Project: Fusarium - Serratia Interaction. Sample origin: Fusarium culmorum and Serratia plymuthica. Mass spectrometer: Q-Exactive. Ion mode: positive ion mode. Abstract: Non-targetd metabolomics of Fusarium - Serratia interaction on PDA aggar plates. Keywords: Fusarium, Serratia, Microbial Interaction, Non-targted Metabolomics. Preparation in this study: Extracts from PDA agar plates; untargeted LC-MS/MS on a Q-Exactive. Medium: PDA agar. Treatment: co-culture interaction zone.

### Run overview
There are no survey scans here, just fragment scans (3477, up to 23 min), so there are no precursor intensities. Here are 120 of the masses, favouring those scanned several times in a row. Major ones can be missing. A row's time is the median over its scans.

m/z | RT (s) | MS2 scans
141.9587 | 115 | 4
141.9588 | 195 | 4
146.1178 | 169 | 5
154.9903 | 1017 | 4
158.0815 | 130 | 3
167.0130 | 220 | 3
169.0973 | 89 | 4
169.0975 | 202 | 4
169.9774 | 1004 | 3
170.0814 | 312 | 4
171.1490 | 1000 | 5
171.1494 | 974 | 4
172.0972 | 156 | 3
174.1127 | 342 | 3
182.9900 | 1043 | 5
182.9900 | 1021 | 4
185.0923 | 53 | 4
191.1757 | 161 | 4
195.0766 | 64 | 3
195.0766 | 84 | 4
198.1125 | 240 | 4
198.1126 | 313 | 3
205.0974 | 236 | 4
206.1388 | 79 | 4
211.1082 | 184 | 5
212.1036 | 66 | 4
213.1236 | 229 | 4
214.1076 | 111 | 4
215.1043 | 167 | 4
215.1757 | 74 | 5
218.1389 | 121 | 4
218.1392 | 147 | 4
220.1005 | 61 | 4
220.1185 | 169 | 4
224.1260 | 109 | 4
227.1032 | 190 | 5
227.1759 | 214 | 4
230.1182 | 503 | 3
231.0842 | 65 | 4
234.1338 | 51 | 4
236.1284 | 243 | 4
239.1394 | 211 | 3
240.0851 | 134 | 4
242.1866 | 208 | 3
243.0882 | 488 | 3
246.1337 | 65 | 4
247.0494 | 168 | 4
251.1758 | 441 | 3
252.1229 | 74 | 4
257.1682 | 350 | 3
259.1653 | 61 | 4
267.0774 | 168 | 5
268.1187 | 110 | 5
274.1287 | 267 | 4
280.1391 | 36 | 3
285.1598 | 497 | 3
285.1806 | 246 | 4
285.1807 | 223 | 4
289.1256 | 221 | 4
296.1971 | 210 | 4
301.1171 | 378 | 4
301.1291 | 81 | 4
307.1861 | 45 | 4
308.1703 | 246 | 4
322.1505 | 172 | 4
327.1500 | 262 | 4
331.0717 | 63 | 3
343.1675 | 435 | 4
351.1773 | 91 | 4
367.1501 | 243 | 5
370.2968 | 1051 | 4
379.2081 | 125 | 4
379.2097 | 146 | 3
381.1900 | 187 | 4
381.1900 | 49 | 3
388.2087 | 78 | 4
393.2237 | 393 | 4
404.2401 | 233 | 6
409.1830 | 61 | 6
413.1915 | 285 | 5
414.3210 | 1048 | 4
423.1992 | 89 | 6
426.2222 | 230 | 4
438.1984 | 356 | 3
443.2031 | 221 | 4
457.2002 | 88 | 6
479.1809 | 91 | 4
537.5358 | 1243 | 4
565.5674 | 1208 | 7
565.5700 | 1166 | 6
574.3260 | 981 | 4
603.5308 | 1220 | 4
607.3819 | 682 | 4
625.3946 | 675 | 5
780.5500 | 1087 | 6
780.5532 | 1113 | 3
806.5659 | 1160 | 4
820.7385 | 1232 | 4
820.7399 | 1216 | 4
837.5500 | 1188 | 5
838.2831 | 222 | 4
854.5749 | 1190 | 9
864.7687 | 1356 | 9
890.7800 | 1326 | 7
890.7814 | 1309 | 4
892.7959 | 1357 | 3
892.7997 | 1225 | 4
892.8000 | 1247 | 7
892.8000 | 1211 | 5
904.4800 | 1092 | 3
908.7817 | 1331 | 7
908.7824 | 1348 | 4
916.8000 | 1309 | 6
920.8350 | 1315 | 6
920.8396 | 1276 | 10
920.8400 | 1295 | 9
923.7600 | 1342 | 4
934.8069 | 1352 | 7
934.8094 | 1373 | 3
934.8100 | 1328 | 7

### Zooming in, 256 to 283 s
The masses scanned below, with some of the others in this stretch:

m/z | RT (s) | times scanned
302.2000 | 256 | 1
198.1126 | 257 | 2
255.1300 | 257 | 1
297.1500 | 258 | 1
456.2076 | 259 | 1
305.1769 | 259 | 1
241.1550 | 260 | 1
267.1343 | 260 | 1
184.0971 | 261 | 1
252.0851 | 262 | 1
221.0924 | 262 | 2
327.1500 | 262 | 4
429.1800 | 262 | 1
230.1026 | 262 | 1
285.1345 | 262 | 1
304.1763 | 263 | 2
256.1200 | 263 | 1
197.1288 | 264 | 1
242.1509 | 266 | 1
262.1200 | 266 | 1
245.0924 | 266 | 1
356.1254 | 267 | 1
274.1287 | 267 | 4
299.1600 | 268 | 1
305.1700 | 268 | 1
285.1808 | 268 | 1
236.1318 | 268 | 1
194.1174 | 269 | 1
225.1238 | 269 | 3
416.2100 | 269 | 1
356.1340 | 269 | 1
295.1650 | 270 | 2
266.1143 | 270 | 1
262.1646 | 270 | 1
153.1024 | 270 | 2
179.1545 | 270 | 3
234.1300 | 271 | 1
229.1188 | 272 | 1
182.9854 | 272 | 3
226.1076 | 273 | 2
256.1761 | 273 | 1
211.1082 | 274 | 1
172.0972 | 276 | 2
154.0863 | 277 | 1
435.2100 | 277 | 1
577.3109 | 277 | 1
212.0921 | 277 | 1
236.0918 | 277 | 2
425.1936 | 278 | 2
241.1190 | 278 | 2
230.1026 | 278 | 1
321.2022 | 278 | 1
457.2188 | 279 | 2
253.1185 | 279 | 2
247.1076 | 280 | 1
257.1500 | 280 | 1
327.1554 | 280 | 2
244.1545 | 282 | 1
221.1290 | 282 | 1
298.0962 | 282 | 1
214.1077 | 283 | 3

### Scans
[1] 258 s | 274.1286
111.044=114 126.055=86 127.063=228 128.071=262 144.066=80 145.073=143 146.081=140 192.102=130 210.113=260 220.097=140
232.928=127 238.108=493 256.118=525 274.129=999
Ion C12H20NO6+, likely [M+H]+ of C12H19NO6; structure open.
Fragment ions: 274.129: precursor; 256.118: C12H18NO5+ (loss of H2O); 238.108: C12H16NO4+ (loss of 2 H2O); 220.097: C12H14NO3+ (loss of 3 H2O); 210.113: C11H16NO3+ (loss of CH2O2 + H2O); 192.102: C11H14NO2+; 146.081: C6H12NO3+; 144.066: C6H10NO3+; 128.071: C6H10NO2+; 126.055: C6H8NO2+; 111.044: C6H7O2+

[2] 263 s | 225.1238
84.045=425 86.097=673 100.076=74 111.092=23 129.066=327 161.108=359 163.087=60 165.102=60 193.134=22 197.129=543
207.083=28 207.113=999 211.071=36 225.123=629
Ion formula probably C11H17N2O3+.
Fragment ions: 225.123: precursor; 207.113: C11H15N2O2+ (loss of H2O); 197.129: C10H17N2O2+ (loss of CO); 165.102: C9H13N2O+ (loss of C2H4O2); 163.087: C9H11N2O+ (loss of C2H6O2); 161.108: C10H13N2+ (loss of CH2O2 + H2O); 129.066: C5H9N2O2+ (loss of C6H8O); 100.076: C5H10NO+; 86.097: C5H12N+; 84.045: C4H6NO+

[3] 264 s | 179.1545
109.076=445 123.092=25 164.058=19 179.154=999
Ion C11H19N2+, likely [M+H]+ of C11H18N2; structure open.
Fragment ions: 179.154: precursor; 123.092: C7H11N2+ (loss of C4H8); 109.076: C6H9N2+ (loss of C5H10)

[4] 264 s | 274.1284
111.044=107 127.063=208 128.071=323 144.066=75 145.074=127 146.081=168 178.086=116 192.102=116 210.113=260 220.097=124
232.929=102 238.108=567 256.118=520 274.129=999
Ion C12H20NO6+, likely [M+H]+ of C12H19NO6; structure open.
Fragment ions: 274.129: precursor; 256.118: C12H18NO5+ (loss of H2O); 238.108: C12H16NO4+ (loss of 2 H2O); 220.097: C12H14NO3+ (loss of 3 H2O); 210.113: C11H16NO3+ (loss of CH2O2 + H2O); 192.102: C11H14NO2+; 178.086: C10H12NO2+; 146.081: C6H12NO3+; 144.066: C6H10NO3+; 128.071: C6H10NO2+; 111.044: C6H7O2+

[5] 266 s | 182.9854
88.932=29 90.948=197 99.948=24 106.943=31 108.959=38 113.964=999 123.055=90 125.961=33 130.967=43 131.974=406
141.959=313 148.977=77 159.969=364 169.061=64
Reads as iron adduct ion (FeC5H7N2O2+).

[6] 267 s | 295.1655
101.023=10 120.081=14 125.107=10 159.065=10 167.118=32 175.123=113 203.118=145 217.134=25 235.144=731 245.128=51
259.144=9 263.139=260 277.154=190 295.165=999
Ion C15H23N2O4+, likely [M+H]+ of C15H22N2O4; structure open.
Fragment ions: 295.165: precursor; 277.154: C15H21N2O3+ (loss of H2O); 263.139: C14H19N2O3+ (loss of CH4O); 245.128: C14H17N2O2+; 235.144: C13H19N2O2+ (loss of C2H4O2); 203.118: C12H15N2O+ (loss of C3H8O3); 175.123: C11H15N2+; 167.118: C9H15N2O+

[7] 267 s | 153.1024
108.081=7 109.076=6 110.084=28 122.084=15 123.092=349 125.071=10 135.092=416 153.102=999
Composition C8H13N2O+; not identified further.
Fragment ions: 153.102: precursor; 135.092: C8H11N2+ (loss of H2O); 123.092: C7H11N2+ (loss of CH2O)

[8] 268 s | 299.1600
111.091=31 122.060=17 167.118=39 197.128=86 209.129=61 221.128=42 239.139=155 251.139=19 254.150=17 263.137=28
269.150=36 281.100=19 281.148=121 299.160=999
Ion formula probably C14H23N2O5+.
Fragment ions: 299.160: precursor; 281.148: C14H21N2O4+ (loss of H2O); 269.150: C13H21N2O4+ (loss of CH2O); 251.139: C13H19N2O3+ (loss of CH4O2); 239.139: C12H19N2O3+ (loss of C2H4O2); 221.128: C12H17N2O2+ (loss of C2H6O3); 209.129: C11H17N2O2+ (loss of C3H6O3); 197.128: C10H17N2O2+; 167.118: C9H15N2O+; 122.060: C7H8NO+; 111.091: C6H11N2+

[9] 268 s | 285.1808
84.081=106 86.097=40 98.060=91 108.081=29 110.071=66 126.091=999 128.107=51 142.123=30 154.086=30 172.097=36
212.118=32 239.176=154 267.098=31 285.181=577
Ion C14H25N2O4+, likely [M+H]+ of C14H24N2O4; structure open.
Fragment ions: 285.181: precursor; 239.176: C13H23N2O2+ (loss of CH2O2); 128.107: C7H14NO+; 126.091: C7H12NO+; 98.060: C5H8NO+; 84.081: C5H10N+

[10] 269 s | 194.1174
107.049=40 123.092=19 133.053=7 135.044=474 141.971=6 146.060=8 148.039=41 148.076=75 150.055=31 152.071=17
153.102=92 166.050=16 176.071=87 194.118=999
Composition C11H16NO2+; not identified further.
Possible structures (probability): isoproterenol, CC(C)NCC(O)c1ccc(O)c(O)c1 as [M+H-H2O]+, p=0.14; 2-phenyl-2-(propan-2-ylamino)acetic acid, CC(C)NC(C(=O)O)c1ccccc1 as [M+H]+, p=0.06; (4-carboxyphenyl)methyl-trimethylazanium, C[N+](C)(C)Cc1ccc(C(=O)O)cc1 as [M]+, p=0.05; 2-phenyl-2-(propylamino)acetic acid, CCCNC(C(=O)O)c1ccccc1 as [M+H]+, p=0.04; none of these, p=0.71
Fragment ions: 194.118: precursor; 150.055: C8H8NO2+ (loss of C3H8); 148.076: C9H10NO+ (loss of C2H6O); 135.044: C8H7O2+ (loss of C3H9N); 107.049: C7H7O+ (loss of C4H9NO)

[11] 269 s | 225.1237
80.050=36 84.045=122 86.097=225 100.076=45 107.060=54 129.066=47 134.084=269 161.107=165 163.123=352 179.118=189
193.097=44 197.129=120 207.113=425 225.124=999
Composition C11H17N2O3+; not identified further.
Fragment ions: 225.124: precursor; 207.113: C11H15N2O2+ (loss of H2O); 197.129: C10H17N2O2+ (loss of CO); 193.097: C10H13N2O2+ (loss of CH4O); 179.118: C10H15N2O+ (loss of CH2O2); 163.123: C10H15N2+ (loss of CH2O3); 161.107: C10H13N2+ (loss of CH2O2 + H2O); 134.084: C8H10N2+•; 129.066: C5H9N2O2+ (loss of C6H8O); 107.060: C6H7N2+; 100.076: C5H10NO+; 86.097: C5H12N+; 84.045: C4H6NO+; 80.050: C5H6N+

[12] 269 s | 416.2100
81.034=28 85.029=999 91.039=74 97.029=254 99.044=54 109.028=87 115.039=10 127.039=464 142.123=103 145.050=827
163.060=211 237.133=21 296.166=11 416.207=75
[M+NH4]+ of C16H30O11; a weak lead is CCCCOC1OC(CO)C(OC2OC(CO)C(O)C(O)C2O)C(O)C1O or something close to it.
Possible structures for C16H30O11 [M+NH4]+ (probability): CCCCOC1OC(CO)C(OC2OC(CO)C(O)C(O)C2O)C(O)C1O, p=0.34; none of these, p=0.66
Fragment ions: 163.060: C6H11O5+; 145.050: C6H9O4+; 127.039: C6H7O3+; 109.028: C6H5O2+; 99.044: C5H7O2+; 97.029: C5H5O2+; 91.039: C3H7O3+; 85.029: C4H5O2+

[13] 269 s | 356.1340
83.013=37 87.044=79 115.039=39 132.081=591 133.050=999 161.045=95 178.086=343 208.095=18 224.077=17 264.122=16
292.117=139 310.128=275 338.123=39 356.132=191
Ion C16H22NO8+, likely [M+H]+ of C16H21NO8; structure open.
Possible structures for C16H21NO8 [M+H]+ (probability): O=C(OCC(O)C(O)C(O)C(O)C(=O)O)C1Cc2ccccc2CN1 (in silico), p=0.09; O=C(O)C1Cc2ccccc2CN1C(=O)C(O)C(O)C(O)C(O)CO (in silico), p=0.09; none of these, p=0.82
Fragment ions: 356.132: precursor; 310.128: C15H20NO6+ (loss of CH2O2); 292.117: C15H18NO5+ (loss of CH2O2 + H2O); 178.086: C10H12NO2+; 161.045: C6H9O5+; 133.050: C5H9O4+; 132.081: C9H10N+; 87.044: C4H7O2+

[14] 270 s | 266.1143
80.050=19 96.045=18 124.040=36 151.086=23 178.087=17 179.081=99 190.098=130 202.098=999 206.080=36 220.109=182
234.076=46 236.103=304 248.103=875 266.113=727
Ion C12H16N3O4+, likely [M+H]+ of C12H15N3O4; structure open.
Fragment ions: 266.113: precursor; 248.103: C12H14N3O3+ (loss of H2O); 236.103: C11H14N3O3+ (loss of CH2O); 220.109: C11H14N3O2+ (loss of CH2O2); 202.098: C11H12N3O+ (loss of CH2O2 + H2O); 190.098: C10H12N3O+ (loss of C2H4O3); 179.081: C9H11N2O2+ (loss of C3H5NO2)

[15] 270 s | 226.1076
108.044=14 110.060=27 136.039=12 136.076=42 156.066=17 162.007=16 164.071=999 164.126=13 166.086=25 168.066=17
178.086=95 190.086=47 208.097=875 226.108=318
Ion C11H16NO4+, likely [M+H]+ of C11H15NO4; structure open.
Fragment ions: 226.108: precursor; 208.097: C11H14NO3+ (loss of H2O); 190.086: C11H12NO2+ (loss of 2 H2O); 178.086: C10H12NO2+ (loss of CH4O2); 164.071: C9H10NO2+ (loss of C2H6O2); 136.076: C8H10NO+ (loss of C3H6O3)

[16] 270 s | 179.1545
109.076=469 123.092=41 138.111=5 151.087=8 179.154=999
Ion C11H19N2+, likely [M+H]+ of C11H18N2; structure open.
Fragment ions: 179.154: precursor; 123.092: C7H11N2+ (loss of C4H8); 109.076: C6H9N2+ (loss of C5H10)

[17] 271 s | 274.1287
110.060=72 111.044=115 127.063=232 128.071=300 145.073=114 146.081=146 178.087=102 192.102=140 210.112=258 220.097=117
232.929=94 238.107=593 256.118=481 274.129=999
Ion C12H20NO6+, likely [M+H]+ of C12H19NO6; structure open.
Fragment ions: 274.129: precursor; 256.118: C12H18NO5+ (loss of H2O); 238.107: C12H16NO4+ (loss of 2 H2O); 220.097: C12H14NO3+ (loss of 3 H2O); 210.112: C11H16NO3+ (loss of CH2O2 + H2O); 192.102: C11H14NO2+; 178.087: C10H12NO2+; 146.081: C6H12NO3+; 128.071: C6H10NO2+; 111.044: C6H7O2+; 110.060: C6H8NO+

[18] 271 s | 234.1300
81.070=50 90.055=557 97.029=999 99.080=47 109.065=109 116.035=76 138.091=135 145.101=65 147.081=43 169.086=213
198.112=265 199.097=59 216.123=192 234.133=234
Small ions: 145.101 C11H13+, 81.070 C6H9+.

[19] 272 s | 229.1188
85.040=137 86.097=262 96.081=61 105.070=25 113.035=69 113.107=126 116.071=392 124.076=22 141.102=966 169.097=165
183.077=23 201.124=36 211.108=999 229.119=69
Ion C10H17N2O4+, likely [M+H]+ of C10H16N2O4; structure open.
Possible structures for C10H16N2O4 [M+H]+ (probability): CC(C)CC1NC(=O)C(CC(=O)O)NC1=O, p=0.23; none of these, p=0.77
Fragment ions: 229.119: precursor; 211.108: C10H15N2O3+ (loss of H2O); 169.097: C8H13N2O2+ (loss of C2H4O2); 141.102: C7H13N2O+ (loss of C3H4O3); 116.071: C5H10NO2+; 113.107: C6H13N2+; 113.035: C4H5N2O2+; 96.081: C6H10N+; 86.097: C5H12N+; 85.040: C3H5N2O+

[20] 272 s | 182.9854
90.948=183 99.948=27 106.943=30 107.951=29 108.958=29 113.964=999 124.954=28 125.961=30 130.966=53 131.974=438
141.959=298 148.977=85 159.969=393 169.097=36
Reads as iron adduct ion (FeC5H7N2O2+).

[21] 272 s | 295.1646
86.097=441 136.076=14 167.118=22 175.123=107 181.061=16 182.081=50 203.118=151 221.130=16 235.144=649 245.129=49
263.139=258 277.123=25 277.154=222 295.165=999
Ion C15H23N2O4+, likely [M+H]+ of C15H22N2O4; structure open.
Fragment ions: 295.165: precursor; 277.154: C15H21N2O3+ (loss of H2O); 263.139: C14H19N2O3+ (loss of CH4O); 245.129: C14H17N2O2+; 235.144: C13H19N2O2+ (loss of C2H4O2); 203.118: C12H15N2O+ (loss of C3H8O3); 182.081: C9H12NO3+; 175.123: C11H15N2+; 86.097: C5H12N+

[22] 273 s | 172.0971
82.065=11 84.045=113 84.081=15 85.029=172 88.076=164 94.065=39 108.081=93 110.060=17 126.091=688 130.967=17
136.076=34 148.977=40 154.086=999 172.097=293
Ion C8H14NO3+, likely [M+H]+ of C8H13NO3; structure open.
Possible structures for C8H13NO3 [M+H]+ (probability): 4-oxo-4-pyrrolidin-1-ylbutanoic acid, O=C(O)CCC(=O)N1CCCC1, p=0.16; 4-(2-oxopyrrolidin-1-yl)butanoic acid, O=C(O)CCCN1CCCC1=O, p=0.04; none of these, p=0.80
Fragment ions: 172.097: precursor; 154.086: C8H12NO2+ (loss of H2O); 126.091: C7H12NO+ (loss of CH2O2); 108.081: C7H10N+ (loss of CH2O2 + H2O); 88.076: C4H10NO+ (loss of C4H4O2); 85.029: C4H5O2+ (loss of C4H9NO); 84.045: C4H6NO+ (loss of C4H8O2)

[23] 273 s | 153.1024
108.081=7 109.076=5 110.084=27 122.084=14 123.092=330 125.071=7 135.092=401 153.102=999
Ion C8H13N2O+, likely [M+H]+ of C8H12N2O; structure open.
Fragment ions: 153.102: precursor; 135.092: C8H11N2+ (loss of H2O); 123.092: C7H11N2+ (loss of CH2O)

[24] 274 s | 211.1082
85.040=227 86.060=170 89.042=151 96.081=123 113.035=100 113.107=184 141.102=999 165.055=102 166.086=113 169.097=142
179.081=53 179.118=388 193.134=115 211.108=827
Composition C10H15N2O3+; not identified further. This scan alone may not settle the call.
Fragment ions: 211.108: precursor; 179.081: C9H11N2O2+ (loss of CH4O); 169.097: C8H13N2O2+ (loss of C2H2O); 166.086: C9H12NO2+ (loss of CH3NO); 165.055: C9H9O3+ (loss of CH6N2); 141.102: C7H13N2O+ (loss of C3H2O2); 113.107: C6H13N2+ (loss of C4H2O3); 113.035: C4H5N2O2+ (loss of C6H10O); 96.081: C6H10N+; 86.060: C4H8NO+; 85.040: C3H5N2O+

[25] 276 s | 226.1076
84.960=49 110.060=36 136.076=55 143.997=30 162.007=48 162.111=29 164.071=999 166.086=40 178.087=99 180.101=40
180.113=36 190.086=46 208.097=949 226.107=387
Ion C11H16NO4+, likely [M+H]+ of C11H15NO4; structure open.
Fragment ions: 226.107: precursor; 208.097: C11H14NO3+ (loss of H2O); 190.086: C11H12NO2+ (loss of 2 H2O); 178.087: C10H12NO2+ (loss of CH4O2); 164.071: C9H10NO2+ (loss of C2H6O2); 136.076: C8H10NO+ (loss of C3H6O3)

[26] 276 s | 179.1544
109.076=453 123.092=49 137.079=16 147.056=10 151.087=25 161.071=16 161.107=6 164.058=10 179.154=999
Ion C11H19N2+, likely [M+H]+ of C11H18N2; structure open.
Fragment ions: 179.154: precursor; 123.092: C7H11N2+ (loss of C4H8); 109.076: C6H9N2+ (loss of C5H10)

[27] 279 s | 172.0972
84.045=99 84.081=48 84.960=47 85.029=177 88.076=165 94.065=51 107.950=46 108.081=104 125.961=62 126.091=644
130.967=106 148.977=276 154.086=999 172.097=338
Ion C8H14NO3+, likely [M+H]+ of C8H13NO3; structure open.
Fragment ions: 172.097: precursor; 154.086: C8H12NO2+ (loss of H2O); 126.091: C7H12NO+ (loss of CH2O2); 108.081: C7H10N+ (loss of CH2O2 + H2O); 94.065: C6H8N+ (loss of C2H6O3); 88.076: C4H10NO+ (loss of C4H4O2); 85.029: C4H5O2+ (loss of C4H9NO); 84.081: C5H10N+ (loss of C3H4O3); 84.045: C4H6NO+ (loss of C4H8O2)

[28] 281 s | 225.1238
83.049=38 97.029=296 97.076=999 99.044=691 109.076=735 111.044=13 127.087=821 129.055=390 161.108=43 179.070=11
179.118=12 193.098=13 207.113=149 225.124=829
Composition C11H17N2O3+; not identified further.
Fragment ions: 225.124: precursor; 207.113: C11H15N2O2+ (loss of H2O); 161.108: C10H13N2+ (loss of CH2O2 + H2O); 129.055: C6H9O3+ (loss of C5H8N2); 127.087: C6H11N2O+ (loss of C5H6O2); 109.076: C6H9N2+; 99.044: C5H7O2+; 97.076: C5H9N2+; 97.029: C5H5O2+

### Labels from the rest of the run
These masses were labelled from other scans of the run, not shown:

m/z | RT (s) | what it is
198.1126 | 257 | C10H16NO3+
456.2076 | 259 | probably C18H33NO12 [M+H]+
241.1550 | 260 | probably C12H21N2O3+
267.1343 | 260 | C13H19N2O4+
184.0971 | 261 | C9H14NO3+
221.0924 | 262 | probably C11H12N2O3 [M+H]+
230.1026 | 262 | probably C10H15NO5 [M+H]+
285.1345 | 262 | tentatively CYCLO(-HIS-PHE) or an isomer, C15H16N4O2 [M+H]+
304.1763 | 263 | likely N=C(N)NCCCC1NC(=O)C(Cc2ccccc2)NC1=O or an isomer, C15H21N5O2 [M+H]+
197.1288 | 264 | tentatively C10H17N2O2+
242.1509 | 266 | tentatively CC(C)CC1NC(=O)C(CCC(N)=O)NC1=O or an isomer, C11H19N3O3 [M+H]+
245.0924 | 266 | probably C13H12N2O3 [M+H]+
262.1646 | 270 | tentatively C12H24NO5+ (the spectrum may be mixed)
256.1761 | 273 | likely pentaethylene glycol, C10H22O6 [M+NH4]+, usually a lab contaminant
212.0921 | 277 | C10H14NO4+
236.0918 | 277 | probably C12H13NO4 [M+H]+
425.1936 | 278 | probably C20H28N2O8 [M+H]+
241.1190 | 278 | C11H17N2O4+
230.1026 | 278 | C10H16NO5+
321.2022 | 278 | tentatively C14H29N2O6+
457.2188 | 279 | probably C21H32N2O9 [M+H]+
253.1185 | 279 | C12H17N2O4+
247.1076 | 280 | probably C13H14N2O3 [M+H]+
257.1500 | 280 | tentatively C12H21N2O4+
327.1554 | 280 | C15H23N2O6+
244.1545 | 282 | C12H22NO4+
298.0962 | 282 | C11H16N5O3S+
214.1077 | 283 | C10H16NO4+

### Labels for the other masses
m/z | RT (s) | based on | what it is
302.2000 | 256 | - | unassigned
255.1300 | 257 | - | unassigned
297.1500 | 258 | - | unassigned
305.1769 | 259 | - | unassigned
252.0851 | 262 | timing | probably [M+Na]+ of the molecule that gives 230.1026 (C10H15NO5)
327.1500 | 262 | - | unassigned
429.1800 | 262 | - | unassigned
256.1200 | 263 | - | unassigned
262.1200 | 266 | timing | probably [M+NH4]+ of the molecule that gives 245.0924 (C13H12N2O3)
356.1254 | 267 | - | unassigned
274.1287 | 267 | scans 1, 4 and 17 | probably C12H19NO6 [M+H]+
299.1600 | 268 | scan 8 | tentatively C14H23N2O5+
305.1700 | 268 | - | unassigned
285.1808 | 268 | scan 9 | probably C14H24N2O4 [M+H]+
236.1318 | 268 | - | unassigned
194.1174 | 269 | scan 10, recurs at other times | C11H16NO2+ (perhaps background, or a peak's tail)
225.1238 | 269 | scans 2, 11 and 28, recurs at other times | tentatively C11H17N2O3+ (perhaps background, or a peak's tail)
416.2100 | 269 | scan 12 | tentatively CCCCOC1OC(CO)C(OC2OC(CO)C(O)C(O)C2O)C(O)C1O or an isomer, C16H30O11 [M+NH4]+
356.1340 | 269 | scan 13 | probably C16H21NO8 [M+H]+
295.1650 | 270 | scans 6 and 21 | probably C15H22N2O4 [M+H]+
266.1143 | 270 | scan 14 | probably C12H15N3O4 [M+H]+
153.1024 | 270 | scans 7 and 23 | probably C8H12N2O [M+H]+
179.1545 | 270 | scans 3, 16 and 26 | probably C11H18N2 [M+H]+
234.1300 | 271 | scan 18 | unassigned
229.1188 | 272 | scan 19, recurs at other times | probably C10H16N2O4 [M+H]+ (perhaps background, or a peak's tail)
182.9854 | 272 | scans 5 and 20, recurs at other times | probably an iron adduct ion (perhaps background, or a peak's tail)
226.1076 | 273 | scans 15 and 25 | probably C11H15NO4 [M+H]+
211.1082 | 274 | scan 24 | probably C10H15N2O3+
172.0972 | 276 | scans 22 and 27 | probably C8H13NO3 [M+H]+
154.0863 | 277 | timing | probably [M+H-H2O]+ of the molecule that gives 172.0972 (C8H13NO3)
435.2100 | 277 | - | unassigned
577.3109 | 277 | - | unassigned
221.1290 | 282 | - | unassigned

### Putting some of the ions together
- At 262 s, 2 masses probably come from one molecule, C10H15NO5: 230.1026 [M+H]+ and 252.0851 [M+Na]+.
- At 266 s, 2 masses probably come from one molecule, C13H12N2O3: 245.0924 [M+H]+ and 262.1200 [M+NH4]+.
- At 276 s, 2 masses probably come from one molecule, C8H13NO3: 172.0972 [M+H]+ and 154.0863 [M+H-H2O]+.